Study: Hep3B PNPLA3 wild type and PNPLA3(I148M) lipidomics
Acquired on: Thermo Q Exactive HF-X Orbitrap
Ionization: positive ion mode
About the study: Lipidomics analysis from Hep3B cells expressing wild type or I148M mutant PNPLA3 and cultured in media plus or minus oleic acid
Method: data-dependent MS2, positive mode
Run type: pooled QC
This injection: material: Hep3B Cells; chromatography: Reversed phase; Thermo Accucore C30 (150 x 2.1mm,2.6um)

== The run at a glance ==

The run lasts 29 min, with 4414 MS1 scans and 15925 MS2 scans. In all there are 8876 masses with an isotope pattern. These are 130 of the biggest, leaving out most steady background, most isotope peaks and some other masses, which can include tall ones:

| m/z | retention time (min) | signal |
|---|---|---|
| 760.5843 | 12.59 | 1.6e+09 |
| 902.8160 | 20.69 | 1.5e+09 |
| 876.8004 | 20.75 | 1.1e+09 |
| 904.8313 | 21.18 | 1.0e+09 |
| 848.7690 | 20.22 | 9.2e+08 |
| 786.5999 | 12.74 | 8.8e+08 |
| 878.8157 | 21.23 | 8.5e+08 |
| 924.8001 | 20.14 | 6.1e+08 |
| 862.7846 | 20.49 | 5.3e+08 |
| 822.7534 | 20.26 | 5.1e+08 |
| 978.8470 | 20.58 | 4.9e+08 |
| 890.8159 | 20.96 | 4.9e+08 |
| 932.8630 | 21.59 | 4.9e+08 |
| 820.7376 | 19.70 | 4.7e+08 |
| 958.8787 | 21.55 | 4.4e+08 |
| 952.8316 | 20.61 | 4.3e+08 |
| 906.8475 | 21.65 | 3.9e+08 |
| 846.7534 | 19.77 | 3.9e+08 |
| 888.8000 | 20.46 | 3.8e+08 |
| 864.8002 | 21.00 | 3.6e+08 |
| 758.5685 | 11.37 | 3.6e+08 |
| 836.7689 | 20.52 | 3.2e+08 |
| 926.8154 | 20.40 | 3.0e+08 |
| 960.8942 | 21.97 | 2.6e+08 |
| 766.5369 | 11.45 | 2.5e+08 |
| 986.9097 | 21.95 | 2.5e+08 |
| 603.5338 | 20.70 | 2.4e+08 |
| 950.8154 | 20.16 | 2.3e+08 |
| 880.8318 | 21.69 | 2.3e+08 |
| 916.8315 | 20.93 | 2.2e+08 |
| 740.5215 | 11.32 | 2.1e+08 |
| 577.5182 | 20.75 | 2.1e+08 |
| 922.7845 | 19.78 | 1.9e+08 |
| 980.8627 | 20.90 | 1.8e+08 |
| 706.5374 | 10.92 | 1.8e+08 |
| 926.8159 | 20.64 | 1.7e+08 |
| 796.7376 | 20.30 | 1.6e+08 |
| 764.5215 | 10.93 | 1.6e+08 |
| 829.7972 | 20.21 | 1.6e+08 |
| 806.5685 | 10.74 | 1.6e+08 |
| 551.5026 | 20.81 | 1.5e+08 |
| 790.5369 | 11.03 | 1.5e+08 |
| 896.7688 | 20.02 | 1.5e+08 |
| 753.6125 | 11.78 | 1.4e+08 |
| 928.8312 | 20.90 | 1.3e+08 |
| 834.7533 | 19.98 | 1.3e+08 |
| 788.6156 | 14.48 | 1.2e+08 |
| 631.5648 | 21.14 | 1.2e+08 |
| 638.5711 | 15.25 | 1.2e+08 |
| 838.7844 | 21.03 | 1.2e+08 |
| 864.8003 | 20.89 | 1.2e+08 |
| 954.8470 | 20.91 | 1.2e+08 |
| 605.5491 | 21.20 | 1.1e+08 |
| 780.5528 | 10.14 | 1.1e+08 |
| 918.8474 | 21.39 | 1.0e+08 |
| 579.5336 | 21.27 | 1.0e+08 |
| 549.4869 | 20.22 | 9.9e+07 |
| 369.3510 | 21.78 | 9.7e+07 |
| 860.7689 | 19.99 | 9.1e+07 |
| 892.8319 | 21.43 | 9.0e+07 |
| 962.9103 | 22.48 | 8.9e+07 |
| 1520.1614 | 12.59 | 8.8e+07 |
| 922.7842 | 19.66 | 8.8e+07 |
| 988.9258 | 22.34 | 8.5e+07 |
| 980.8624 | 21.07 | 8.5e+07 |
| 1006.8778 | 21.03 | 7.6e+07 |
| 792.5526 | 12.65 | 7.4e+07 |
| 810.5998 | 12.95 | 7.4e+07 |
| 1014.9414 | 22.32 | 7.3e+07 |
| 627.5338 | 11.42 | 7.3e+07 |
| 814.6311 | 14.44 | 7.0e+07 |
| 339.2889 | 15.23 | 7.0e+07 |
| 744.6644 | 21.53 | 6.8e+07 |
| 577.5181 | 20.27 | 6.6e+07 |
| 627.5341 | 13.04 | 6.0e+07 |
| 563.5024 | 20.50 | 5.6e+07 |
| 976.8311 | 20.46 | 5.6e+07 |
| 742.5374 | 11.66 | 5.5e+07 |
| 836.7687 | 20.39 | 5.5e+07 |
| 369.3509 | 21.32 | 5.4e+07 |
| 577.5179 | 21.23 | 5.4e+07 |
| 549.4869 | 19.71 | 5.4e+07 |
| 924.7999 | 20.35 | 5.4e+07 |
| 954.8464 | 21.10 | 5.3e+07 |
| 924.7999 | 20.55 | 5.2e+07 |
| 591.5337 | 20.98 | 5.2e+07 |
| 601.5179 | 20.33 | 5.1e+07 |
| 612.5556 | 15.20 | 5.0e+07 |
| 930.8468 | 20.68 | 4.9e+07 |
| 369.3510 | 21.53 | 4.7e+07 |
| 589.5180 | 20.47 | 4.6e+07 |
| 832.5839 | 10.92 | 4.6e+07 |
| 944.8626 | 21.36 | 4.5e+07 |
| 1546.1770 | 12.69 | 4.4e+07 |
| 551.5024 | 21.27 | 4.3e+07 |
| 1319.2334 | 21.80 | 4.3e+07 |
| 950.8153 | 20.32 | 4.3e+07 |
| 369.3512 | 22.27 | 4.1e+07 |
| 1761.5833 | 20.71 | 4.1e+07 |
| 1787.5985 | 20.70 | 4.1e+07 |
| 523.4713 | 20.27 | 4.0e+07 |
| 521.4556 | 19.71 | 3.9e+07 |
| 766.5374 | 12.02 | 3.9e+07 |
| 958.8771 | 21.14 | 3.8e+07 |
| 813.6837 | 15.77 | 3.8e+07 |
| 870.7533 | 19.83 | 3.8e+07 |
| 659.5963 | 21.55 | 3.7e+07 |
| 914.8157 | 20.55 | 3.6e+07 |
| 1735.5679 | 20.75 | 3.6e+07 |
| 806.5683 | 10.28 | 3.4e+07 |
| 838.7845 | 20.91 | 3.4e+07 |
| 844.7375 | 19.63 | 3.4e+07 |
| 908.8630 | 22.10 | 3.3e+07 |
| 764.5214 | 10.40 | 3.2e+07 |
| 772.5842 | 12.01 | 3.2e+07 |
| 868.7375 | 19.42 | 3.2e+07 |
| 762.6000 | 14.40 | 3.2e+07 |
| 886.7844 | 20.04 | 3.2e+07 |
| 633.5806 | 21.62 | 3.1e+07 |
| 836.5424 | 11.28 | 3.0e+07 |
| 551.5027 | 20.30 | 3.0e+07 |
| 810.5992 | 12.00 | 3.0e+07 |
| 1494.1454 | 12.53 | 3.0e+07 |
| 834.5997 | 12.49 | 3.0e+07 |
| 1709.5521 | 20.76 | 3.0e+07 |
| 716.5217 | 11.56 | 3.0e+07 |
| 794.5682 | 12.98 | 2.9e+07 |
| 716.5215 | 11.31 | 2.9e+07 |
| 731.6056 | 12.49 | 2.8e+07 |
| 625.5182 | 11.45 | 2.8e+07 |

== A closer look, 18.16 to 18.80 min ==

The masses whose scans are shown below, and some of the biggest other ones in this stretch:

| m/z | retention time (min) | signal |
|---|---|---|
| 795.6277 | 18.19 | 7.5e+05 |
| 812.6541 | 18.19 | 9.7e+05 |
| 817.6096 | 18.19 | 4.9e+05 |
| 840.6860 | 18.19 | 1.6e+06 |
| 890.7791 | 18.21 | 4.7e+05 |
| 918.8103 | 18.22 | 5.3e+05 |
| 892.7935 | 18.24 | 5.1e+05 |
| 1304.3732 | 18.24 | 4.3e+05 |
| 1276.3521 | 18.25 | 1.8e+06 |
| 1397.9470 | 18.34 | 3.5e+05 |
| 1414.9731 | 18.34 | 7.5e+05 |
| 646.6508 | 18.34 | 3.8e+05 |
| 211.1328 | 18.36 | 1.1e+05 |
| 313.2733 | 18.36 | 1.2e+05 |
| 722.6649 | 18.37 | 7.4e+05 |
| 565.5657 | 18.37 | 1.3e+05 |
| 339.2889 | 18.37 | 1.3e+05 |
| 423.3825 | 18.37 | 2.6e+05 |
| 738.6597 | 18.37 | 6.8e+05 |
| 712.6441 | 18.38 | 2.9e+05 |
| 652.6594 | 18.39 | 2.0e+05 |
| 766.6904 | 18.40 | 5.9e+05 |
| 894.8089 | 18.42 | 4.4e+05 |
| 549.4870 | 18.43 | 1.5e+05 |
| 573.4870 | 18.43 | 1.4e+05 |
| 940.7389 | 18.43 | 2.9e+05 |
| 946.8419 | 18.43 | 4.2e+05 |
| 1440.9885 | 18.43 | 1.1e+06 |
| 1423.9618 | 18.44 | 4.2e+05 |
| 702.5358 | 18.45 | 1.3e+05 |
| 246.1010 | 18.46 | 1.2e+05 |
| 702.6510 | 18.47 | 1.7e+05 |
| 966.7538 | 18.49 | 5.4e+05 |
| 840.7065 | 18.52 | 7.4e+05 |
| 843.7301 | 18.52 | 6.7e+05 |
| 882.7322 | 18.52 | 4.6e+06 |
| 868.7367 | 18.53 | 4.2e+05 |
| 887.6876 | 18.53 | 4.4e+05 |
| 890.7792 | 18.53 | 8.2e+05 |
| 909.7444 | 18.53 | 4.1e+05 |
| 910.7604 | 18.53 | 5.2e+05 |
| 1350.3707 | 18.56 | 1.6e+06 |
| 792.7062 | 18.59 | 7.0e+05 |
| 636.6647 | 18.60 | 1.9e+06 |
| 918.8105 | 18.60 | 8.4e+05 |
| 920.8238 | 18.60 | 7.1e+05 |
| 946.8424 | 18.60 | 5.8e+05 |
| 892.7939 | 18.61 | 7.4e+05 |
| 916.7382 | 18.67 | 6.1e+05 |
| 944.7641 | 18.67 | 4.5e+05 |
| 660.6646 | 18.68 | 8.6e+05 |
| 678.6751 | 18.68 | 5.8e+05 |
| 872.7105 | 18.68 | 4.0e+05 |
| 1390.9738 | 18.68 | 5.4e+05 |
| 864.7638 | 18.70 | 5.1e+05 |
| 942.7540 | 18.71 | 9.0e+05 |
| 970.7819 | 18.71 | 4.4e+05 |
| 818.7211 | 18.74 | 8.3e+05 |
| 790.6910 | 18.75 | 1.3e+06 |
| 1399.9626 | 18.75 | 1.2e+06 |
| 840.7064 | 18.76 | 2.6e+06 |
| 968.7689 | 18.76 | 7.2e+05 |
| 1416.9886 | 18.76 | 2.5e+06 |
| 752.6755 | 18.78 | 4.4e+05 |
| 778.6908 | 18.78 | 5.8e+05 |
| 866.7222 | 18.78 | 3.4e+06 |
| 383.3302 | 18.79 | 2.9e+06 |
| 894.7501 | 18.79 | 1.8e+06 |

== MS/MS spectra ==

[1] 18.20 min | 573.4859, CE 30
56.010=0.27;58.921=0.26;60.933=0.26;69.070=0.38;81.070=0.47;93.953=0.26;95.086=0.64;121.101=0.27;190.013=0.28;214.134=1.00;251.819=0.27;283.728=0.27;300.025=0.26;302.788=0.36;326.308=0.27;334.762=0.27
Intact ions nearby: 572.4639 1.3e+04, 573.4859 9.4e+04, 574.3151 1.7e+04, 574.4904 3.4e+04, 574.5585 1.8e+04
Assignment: Best ion formula, uncertain: C37H65O4+. The call may need more than this one scan. Some main peaks are unassigned, so the spectrum may be mixed.

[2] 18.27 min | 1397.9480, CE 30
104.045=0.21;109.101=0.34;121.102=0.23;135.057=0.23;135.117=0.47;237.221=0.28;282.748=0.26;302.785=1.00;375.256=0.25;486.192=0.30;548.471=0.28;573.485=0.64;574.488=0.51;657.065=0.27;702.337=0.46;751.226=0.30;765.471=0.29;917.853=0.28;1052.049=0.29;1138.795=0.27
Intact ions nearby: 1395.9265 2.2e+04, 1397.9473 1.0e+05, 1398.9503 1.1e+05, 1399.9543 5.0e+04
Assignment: Formula: undetermined. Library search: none.

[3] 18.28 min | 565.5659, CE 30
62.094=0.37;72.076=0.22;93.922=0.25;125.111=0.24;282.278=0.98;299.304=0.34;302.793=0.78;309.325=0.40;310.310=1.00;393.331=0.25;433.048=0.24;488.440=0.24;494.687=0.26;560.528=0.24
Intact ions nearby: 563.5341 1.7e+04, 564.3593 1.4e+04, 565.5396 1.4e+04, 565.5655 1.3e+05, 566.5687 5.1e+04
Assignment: Best ion formula, uncertain: C36H73N2O2+. The call may need more than this one scan. Some main peaks are unassigned, so the spectrum may be mixed.

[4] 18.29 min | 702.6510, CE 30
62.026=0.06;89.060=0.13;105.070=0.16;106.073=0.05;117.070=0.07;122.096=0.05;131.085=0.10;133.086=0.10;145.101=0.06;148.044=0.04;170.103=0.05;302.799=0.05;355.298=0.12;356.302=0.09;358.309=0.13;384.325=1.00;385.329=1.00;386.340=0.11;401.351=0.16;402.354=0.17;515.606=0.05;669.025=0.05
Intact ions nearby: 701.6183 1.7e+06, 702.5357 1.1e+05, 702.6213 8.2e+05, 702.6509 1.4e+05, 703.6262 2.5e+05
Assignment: Formula: undetermined. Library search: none. The spectrum may be mixed.

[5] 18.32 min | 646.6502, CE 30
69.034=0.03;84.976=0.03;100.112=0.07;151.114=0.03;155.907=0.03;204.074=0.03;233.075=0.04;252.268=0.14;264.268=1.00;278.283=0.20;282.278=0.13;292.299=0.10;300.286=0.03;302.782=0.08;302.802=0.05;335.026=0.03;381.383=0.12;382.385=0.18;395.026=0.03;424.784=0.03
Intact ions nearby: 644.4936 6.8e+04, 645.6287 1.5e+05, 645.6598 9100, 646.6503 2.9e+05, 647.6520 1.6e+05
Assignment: Precursor ion composition C43H84NO2+; no structure assigned.
Peaks: 100.112 = C6H14N+; 252.268 = C17H34N+

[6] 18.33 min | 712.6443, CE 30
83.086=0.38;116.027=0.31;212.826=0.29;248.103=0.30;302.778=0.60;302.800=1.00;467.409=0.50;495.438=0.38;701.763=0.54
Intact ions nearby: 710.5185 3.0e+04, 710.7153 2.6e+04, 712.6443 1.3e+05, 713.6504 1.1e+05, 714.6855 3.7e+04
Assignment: Best ion formula, uncertain: C43H86NO6+. Some main peaks are unassigned, so the spectrum may be mixed.

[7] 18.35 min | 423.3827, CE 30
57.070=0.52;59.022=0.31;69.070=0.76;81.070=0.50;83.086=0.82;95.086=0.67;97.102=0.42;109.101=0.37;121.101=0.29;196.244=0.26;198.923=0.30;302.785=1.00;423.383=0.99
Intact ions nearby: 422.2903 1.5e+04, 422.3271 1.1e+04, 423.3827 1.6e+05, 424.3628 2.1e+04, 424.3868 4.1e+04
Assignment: Best ion formula, uncertain: C27H51O3+. (p = 0.57).
Peaks: 57.070 = C4H9+; 69.070 = C5H9+; 81.070 = C6H9+; 83.086 = C6H11+; 95.086 = C7H11+; 97.102 = C7H13+; 109.101 = C8H13+; 121.101 = C9H13+; 423.383 = C27H51O3+ precursor

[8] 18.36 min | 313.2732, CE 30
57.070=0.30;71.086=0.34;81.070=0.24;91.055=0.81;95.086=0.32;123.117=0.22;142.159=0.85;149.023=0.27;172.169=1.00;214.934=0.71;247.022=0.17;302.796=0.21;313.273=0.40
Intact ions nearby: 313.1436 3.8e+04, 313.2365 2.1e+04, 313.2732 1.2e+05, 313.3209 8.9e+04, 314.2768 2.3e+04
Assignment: Formula: undetermined. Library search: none. The spectrum may be mixed.

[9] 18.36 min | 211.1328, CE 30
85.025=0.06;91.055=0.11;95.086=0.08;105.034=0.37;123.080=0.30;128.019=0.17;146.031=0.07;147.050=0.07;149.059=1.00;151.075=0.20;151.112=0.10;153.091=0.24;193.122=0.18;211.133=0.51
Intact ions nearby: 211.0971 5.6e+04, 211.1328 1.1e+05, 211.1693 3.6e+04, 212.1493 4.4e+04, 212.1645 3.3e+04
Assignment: C12H19O3+; most likely C12H18O3 as [M+H]+. No structure assigned. (p = 0.89).
Peaks: 91.055 = C7H7+; 95.086 = C7H11+; 105.034 = C7H5O+; 123.080 = C8H11O+ (C4H8O2 lost); 149.059 = C9H9O2+; 151.075 = C9H11O2+ (C3H8O lost); 151.112 = C10H15O+ (C2H4O2 lost); 153.091 = C9H13O2+ (C3H6O lost); 193.122 = C12H17O2+ (H2O lost); 211.133 = C12H19O3+ precursor

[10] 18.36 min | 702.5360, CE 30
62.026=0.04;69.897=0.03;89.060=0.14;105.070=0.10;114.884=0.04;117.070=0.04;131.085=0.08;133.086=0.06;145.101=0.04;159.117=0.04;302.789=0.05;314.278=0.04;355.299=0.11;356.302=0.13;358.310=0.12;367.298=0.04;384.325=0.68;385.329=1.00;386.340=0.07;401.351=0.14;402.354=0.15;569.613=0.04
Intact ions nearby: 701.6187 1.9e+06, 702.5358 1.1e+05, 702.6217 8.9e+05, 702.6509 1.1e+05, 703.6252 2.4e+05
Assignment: Formula: undetermined. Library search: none. The spectrum may be mixed.

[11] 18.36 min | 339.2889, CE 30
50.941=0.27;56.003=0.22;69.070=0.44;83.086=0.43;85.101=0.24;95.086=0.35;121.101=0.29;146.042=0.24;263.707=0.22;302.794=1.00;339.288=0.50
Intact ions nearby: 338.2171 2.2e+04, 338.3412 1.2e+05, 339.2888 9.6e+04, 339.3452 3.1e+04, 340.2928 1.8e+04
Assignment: Best ion formula, uncertain: C21H39O3+. The call may need more than this one scan.

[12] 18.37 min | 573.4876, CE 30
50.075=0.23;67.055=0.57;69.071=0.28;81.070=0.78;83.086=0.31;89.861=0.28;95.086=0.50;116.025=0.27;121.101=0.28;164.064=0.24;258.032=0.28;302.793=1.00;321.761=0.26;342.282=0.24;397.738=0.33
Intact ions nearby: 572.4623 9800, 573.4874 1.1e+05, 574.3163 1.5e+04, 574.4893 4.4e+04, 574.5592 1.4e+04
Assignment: Best ion formula, uncertain: C37H65O4+. The call may need more than this one scan. (p = 0.71).
Peaks: 67.055 = C5H7+; 69.071 = C5H9+; 81.070 = C6H9+; 83.086 = C6H11+; 95.086 = C7H11+; 121.101 = C9H13+

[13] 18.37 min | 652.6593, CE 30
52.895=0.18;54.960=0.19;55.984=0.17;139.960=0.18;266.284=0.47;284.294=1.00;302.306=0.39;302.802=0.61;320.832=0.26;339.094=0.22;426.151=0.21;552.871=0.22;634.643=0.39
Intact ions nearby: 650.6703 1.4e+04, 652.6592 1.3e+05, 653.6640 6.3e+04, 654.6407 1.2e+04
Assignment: Best ion formula, uncertain: C42H86NO3+.

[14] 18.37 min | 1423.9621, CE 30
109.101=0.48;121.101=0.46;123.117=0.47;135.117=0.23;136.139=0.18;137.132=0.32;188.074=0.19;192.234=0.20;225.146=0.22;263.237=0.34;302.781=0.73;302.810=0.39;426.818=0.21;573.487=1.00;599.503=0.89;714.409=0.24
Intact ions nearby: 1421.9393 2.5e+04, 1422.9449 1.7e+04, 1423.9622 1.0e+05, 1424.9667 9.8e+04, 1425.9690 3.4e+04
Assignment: Best ion formula, uncertain: C79H141O17P2+. Some main peaks are unassigned, so the spectrum may be mixed.

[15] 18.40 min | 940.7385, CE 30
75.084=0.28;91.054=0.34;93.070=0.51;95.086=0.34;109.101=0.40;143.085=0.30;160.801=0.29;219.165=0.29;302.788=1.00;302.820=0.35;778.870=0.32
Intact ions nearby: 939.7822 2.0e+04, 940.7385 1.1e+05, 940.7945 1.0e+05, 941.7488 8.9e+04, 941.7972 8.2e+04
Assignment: Best ion formula, uncertain: C61H98NO6+. Some main peaks are unassigned, so the spectrum may be mixed.

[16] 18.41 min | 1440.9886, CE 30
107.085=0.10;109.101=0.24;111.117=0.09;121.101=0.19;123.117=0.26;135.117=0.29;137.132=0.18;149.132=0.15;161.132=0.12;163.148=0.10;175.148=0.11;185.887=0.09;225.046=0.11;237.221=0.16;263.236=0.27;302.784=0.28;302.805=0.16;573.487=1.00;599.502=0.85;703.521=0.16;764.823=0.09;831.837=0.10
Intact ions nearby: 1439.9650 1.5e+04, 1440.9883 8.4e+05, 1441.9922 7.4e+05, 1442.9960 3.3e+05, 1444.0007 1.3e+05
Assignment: Best ion formula, uncertain: C79H144NO17P2+. Some main peaks are unassigned, so the spectrum may be mixed.

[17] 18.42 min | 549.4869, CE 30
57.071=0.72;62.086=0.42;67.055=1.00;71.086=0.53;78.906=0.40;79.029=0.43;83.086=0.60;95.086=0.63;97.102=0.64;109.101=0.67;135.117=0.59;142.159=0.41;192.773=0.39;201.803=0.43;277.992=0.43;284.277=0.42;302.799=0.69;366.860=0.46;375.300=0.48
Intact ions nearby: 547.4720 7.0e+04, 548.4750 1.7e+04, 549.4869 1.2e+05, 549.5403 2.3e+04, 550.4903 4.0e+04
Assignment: Best ion formula, uncertain: C35H65O4+. The call may need more than this one scan. (p = 0.83).
Peaks: 57.071 = C4H9+; 67.055 = C5H7+; 71.086 = C5H11+; 83.086 = C6H11+; 95.086 = C7H11+; 97.102 = C7H13+; 109.101 = C8H13+; 135.117 = C10H15+

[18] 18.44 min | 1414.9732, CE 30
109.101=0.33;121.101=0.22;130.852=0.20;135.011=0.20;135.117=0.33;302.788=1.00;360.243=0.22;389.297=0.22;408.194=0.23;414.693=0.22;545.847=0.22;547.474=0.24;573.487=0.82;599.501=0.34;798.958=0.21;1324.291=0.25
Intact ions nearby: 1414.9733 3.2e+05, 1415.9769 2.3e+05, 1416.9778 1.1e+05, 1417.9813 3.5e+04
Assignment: Formula: undetermined. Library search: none.

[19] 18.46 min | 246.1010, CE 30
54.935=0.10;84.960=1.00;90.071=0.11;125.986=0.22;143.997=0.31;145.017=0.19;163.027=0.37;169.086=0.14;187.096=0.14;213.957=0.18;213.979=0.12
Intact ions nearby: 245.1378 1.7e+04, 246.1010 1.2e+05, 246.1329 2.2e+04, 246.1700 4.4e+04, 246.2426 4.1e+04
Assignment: Reads as calcium adduct ion (CaC9H20NO4+). (p = 0.51)

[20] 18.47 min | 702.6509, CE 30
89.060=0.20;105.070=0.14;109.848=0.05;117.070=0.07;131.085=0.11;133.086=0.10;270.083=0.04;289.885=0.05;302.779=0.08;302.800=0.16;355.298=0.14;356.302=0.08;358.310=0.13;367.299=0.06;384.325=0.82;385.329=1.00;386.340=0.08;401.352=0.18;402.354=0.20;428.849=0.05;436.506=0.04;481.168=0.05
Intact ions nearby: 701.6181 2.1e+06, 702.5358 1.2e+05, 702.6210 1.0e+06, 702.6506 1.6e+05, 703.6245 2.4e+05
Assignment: Formula: undetermined. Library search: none. The spectrum may be mixed.

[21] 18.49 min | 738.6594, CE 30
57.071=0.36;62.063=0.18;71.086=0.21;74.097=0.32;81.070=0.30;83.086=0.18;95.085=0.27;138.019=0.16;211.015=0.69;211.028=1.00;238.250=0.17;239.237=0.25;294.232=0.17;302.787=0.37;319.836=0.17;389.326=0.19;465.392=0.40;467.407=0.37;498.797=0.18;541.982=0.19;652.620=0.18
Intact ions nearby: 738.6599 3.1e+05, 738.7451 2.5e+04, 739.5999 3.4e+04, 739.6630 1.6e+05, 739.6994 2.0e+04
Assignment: Best ion formula, uncertain: C45H88NO6+. The call may need more than this one scan.

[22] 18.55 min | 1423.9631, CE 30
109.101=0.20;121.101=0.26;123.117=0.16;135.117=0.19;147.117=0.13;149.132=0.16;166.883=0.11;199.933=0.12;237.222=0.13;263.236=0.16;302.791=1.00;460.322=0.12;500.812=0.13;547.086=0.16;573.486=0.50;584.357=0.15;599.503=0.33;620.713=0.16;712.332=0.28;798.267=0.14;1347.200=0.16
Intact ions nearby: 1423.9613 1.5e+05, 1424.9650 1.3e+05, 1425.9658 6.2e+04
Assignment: Best ion formula, uncertain: C79H141O17P2+. This scan alone may not settle the call. Some main peaks are unassigned, so the spectrum may be mixed.

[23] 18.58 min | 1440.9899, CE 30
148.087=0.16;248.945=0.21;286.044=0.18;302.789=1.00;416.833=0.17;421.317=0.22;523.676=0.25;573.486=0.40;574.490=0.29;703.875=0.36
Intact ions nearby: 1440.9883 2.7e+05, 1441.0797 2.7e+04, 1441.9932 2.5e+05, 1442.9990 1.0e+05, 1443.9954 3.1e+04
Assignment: Best ion formula, uncertain: C79H144NO17P2+. This scan alone may not settle the call. Some main peaks are unassigned, so the spectrum may be mixed.

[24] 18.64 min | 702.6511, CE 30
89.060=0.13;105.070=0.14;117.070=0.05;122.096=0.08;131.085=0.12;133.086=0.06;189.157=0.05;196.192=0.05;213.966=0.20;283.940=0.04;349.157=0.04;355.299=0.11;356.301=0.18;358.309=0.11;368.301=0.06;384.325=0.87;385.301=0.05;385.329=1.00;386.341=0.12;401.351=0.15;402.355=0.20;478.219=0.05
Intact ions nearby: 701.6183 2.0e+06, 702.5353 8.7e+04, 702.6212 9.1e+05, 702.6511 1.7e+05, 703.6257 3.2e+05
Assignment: Formula: undetermined. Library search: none. The spectrum may be mixed.

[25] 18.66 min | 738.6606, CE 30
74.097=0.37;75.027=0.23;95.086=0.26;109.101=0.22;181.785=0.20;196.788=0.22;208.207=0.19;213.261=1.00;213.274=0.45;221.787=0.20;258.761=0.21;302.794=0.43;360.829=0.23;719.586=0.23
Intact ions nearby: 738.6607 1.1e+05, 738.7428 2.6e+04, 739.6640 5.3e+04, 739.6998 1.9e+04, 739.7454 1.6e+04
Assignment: Formula: undetermined. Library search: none.

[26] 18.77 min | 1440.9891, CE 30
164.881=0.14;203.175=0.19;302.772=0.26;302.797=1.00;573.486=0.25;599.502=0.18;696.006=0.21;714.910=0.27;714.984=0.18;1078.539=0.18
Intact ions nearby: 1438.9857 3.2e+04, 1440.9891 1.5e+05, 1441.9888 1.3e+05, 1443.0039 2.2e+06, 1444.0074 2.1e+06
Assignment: Best ion formula, uncertain: C79H144NO17P2+. Another ion of the same compound would help confirm this. Some main peaks are unassigned, so the spectrum may be mixed.

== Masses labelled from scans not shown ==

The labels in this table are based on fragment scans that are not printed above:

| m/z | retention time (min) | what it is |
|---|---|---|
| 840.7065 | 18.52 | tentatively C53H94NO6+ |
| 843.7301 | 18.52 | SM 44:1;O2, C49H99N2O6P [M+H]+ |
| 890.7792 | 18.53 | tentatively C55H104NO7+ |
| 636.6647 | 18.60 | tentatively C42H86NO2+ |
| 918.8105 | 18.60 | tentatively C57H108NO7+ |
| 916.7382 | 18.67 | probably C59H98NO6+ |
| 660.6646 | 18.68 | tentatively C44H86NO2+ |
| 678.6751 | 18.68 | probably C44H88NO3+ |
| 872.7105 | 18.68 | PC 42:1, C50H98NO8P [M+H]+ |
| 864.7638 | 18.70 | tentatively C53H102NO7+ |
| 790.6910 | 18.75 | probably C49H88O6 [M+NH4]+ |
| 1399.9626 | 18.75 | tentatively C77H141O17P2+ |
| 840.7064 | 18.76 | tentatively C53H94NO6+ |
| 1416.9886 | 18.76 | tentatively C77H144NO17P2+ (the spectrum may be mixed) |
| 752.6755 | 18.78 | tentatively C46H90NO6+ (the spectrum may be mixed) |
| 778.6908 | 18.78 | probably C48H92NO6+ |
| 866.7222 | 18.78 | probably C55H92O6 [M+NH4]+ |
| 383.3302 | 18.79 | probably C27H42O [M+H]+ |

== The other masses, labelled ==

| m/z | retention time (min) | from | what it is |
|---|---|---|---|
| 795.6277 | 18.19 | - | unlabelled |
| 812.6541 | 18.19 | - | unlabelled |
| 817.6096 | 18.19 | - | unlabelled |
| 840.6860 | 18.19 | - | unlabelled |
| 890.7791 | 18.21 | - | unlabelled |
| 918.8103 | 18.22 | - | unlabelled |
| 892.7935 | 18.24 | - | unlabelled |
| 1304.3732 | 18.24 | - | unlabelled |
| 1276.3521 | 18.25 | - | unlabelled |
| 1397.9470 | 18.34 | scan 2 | unlabelled |
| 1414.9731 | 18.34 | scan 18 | unlabelled |
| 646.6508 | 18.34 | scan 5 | C43H84NO2+ |
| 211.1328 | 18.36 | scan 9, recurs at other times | probably C12H18O3 [M+H]+ (perhaps background, or a peak's tail) |
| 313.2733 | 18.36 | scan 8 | unlabelled |
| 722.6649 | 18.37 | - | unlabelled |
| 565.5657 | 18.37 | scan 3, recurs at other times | tentatively C36H73N2O2+ (the spectrum may be mixed) (perhaps background, or a peak's tail) |
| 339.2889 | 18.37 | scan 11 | tentatively C21H39O3+ |
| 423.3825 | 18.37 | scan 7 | tentatively C27H51O3+ |
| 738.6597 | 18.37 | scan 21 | tentatively C45H88NO6+ |
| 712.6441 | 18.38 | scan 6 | tentatively C43H86NO6+ (the spectrum may be mixed) |
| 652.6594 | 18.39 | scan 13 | tentatively C42H86NO3+ |
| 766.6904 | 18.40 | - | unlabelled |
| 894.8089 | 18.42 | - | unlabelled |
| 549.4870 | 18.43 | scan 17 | tentatively C35H65O4+ |
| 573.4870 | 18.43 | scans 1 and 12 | tentatively C37H65O4+ (the spectrum may be mixed) |
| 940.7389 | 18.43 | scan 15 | tentatively C61H98NO6+ (the spectrum may be mixed) |
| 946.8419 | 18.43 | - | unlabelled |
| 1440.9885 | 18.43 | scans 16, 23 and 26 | tentatively C79H144NO17P2+ (the spectrum may be mixed) |
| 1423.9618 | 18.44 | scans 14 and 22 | tentatively C79H141O17P2+ (the spectrum may be mixed) |
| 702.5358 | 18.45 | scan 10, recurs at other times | unlabelled (perhaps background, or a peak's tail) |
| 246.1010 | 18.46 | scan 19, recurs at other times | probably a calcium adduct ion (perhaps background, or a peak's tail) |
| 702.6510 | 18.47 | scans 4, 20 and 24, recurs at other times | unlabelled (perhaps background, or a peak's tail) |
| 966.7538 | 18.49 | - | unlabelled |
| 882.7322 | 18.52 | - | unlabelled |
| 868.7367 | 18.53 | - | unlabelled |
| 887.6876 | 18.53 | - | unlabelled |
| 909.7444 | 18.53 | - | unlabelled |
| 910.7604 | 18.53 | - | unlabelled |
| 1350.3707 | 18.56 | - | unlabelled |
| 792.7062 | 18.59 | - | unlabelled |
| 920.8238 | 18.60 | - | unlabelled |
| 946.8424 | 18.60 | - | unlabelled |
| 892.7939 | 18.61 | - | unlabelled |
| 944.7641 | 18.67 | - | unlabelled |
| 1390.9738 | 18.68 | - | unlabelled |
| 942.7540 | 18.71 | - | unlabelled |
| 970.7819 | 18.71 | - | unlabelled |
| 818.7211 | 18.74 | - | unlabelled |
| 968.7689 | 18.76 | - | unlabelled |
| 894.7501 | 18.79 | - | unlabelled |